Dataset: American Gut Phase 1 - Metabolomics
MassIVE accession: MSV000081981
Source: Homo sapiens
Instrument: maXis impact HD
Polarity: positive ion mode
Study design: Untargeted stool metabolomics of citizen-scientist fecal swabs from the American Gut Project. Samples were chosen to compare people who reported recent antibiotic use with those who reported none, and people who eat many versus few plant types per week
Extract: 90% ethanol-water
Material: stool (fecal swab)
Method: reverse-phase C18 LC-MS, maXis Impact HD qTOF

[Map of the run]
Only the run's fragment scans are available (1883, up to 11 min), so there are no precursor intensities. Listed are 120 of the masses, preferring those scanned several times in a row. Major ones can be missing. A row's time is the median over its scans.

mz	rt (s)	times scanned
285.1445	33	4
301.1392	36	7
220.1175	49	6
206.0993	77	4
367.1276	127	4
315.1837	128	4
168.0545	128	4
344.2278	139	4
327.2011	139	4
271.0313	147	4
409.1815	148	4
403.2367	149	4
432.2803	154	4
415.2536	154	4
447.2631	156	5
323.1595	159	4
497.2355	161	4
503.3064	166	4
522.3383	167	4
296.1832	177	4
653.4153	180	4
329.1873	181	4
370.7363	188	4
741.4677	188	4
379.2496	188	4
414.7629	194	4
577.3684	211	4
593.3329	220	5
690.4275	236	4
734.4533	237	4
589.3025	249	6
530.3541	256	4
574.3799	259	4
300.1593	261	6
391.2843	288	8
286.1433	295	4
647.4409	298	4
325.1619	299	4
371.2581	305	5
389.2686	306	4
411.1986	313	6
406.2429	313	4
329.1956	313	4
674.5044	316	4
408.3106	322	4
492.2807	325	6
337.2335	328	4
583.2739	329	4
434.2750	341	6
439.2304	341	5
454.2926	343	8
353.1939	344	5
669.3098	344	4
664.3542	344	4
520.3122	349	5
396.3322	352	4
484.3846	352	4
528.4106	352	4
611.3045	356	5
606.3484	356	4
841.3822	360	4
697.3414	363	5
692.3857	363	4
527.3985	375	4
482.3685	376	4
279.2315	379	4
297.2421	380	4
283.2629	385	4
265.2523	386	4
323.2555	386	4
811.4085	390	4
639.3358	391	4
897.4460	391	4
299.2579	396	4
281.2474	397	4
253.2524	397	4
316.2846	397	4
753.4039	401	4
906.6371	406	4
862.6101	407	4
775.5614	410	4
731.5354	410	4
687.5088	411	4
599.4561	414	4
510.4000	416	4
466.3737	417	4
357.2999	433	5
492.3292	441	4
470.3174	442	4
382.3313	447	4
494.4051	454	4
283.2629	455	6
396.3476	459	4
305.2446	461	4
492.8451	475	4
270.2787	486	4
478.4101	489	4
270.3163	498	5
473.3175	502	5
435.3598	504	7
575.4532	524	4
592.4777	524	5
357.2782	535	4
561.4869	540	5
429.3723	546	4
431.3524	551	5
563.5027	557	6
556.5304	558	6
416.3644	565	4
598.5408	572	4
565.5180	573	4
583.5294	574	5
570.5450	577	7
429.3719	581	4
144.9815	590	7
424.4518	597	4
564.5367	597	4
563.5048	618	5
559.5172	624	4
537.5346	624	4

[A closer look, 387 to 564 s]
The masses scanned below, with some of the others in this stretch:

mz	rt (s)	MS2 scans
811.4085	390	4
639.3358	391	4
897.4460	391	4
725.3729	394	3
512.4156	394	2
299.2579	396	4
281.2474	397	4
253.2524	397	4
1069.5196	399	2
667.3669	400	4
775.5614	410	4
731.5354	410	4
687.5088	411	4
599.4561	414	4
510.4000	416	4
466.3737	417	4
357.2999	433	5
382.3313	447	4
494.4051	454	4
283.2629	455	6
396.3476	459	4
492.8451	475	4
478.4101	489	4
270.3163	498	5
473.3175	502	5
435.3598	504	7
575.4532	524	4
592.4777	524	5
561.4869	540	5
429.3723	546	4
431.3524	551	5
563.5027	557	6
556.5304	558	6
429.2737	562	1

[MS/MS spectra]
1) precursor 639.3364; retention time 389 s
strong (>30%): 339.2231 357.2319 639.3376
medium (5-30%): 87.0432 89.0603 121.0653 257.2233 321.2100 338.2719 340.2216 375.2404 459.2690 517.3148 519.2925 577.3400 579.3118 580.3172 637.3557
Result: Best ion formula, uncertain: C31H52NaO12+. A better scan would help confirm this.

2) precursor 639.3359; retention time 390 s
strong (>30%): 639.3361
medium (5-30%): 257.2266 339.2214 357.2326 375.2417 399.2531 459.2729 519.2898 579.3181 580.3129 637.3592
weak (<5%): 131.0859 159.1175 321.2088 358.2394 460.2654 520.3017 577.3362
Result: Best ion formula, uncertain: C31H52NaO12+. A better scan would help confirm this.

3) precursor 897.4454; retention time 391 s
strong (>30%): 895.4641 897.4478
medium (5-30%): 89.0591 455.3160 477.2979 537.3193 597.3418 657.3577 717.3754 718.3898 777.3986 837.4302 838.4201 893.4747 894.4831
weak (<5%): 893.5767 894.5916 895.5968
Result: Best ion formula, uncertain: C43H70NaO18+. A better scan would help confirm this.

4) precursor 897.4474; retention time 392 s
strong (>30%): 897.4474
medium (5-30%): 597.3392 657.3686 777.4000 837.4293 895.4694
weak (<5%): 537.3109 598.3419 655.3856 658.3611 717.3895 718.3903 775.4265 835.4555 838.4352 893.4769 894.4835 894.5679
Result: Best ion formula, uncertain: C43H70NaO18+. A better scan would help confirm this.

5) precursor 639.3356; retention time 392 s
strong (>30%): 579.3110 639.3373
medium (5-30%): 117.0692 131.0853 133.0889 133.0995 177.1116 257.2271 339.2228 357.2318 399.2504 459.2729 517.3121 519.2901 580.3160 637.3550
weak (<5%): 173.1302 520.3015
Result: Best ion formula, uncertain: C31H52NaO12+. A better scan would help confirm this.

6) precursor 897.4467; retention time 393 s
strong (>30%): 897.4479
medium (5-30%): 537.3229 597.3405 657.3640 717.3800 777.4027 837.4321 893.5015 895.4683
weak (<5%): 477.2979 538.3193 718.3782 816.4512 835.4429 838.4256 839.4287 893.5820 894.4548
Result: Best ion formula, uncertain: C43H70NaO18+. A better scan would help confirm this.

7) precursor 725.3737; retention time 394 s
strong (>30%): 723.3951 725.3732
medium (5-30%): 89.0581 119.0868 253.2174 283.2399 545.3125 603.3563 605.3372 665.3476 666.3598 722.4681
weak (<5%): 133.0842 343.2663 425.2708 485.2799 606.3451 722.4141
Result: Best ion formula, uncertain: C35H58NaO14+. A better scan would help confirm this.

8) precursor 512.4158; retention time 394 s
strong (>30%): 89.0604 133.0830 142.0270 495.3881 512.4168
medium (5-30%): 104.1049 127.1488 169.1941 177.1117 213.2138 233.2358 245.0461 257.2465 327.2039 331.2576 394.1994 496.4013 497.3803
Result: Best ion formula, uncertain: C26H58NO8+.

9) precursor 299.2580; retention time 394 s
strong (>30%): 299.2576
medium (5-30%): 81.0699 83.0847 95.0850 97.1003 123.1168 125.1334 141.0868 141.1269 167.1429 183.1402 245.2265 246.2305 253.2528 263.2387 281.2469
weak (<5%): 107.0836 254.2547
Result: Likely formula C18H34O3 ([M+H]+, ion C18H35O3+).
Ranked candidates for C18H34O3 [M+H]+: 10-Oxooctadecanoic acid, CCCCCCCCC(=O)CCCCCCCCC(=O)O: 0.26 | FA 18:1+1O, CCCCCCCCC1OC1CCCCCCCC(=O)O: 0.05 | none of these: 0.69

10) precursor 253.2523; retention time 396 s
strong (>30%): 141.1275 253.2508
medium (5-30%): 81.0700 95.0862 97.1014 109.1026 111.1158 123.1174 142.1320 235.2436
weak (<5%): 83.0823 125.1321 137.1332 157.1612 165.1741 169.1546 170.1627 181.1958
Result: Best ion formula, uncertain: C17H33O+. A better scan would help confirm this.

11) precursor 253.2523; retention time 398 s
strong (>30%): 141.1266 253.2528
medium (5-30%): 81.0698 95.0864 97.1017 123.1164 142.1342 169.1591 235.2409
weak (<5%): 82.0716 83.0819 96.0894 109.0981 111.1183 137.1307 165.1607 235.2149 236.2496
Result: Likely formula C17H32O ([M+H]+, ion C17H33O+).

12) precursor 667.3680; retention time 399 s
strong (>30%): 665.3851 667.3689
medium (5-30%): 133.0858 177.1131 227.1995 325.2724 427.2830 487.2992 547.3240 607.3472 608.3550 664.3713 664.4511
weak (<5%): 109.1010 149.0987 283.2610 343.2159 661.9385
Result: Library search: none. No confident formula. Precursor loses C2H4O2 to 607.3472. Low-mass fragments fit 133.0858 C6H13O3+, 109.1010 C8H13+. Commonly read as 133.0858 (polyethylene glycol unit), though other structures fit.

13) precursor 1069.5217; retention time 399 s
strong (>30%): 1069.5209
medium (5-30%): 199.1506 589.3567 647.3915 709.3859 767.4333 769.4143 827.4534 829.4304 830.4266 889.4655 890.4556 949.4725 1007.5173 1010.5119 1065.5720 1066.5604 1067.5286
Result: Best ion formula, uncertain: C51H82NaO22+. A better scan would help confirm this.

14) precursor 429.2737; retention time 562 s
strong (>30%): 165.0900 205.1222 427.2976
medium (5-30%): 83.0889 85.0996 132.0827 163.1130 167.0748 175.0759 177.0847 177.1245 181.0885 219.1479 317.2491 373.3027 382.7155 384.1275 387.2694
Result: Best ion formula, uncertain: C25H37N2O4+.

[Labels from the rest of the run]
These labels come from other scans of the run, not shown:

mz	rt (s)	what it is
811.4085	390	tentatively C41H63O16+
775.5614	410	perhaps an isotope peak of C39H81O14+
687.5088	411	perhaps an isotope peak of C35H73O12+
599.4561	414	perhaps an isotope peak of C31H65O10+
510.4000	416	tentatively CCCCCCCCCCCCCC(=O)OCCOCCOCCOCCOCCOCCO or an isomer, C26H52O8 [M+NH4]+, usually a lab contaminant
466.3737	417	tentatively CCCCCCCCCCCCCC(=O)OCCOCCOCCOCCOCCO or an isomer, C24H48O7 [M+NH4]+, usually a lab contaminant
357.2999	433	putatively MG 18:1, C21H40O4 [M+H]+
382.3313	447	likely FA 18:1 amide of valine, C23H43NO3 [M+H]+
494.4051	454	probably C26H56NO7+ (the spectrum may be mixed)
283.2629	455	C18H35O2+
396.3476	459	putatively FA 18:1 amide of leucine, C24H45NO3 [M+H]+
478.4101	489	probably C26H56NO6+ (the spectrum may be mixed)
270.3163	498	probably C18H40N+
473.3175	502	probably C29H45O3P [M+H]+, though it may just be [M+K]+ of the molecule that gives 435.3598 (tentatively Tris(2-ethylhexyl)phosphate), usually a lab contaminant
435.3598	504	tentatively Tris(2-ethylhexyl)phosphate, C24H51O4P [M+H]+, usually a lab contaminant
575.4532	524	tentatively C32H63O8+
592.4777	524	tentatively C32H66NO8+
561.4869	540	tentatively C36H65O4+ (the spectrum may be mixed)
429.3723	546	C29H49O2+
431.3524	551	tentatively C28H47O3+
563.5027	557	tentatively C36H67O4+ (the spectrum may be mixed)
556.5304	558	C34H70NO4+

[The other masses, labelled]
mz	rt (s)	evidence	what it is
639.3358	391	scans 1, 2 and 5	tentatively C31H52NaO12+
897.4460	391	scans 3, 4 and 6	tentatively C43H70NaO18+
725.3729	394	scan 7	tentatively C35H58NaO14+
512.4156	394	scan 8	tentatively C26H58NO8+
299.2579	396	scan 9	probably C18H34O3 [M+H]+
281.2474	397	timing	probably [M+H-H2O]+ of the molecule that gives 299.2579 (C18H34O3)
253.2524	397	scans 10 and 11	probably C17H32O [M+H]+
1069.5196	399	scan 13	tentatively C51H82NaO22+
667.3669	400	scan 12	unknown
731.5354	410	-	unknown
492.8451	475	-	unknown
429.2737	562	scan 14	tentatively C25H37N2O4+

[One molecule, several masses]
- At 396 s, 2 masses probably come from one molecule, C18H34O3: 299.2579 [M+H]+ and 281.2474 [M+H-H2O]+.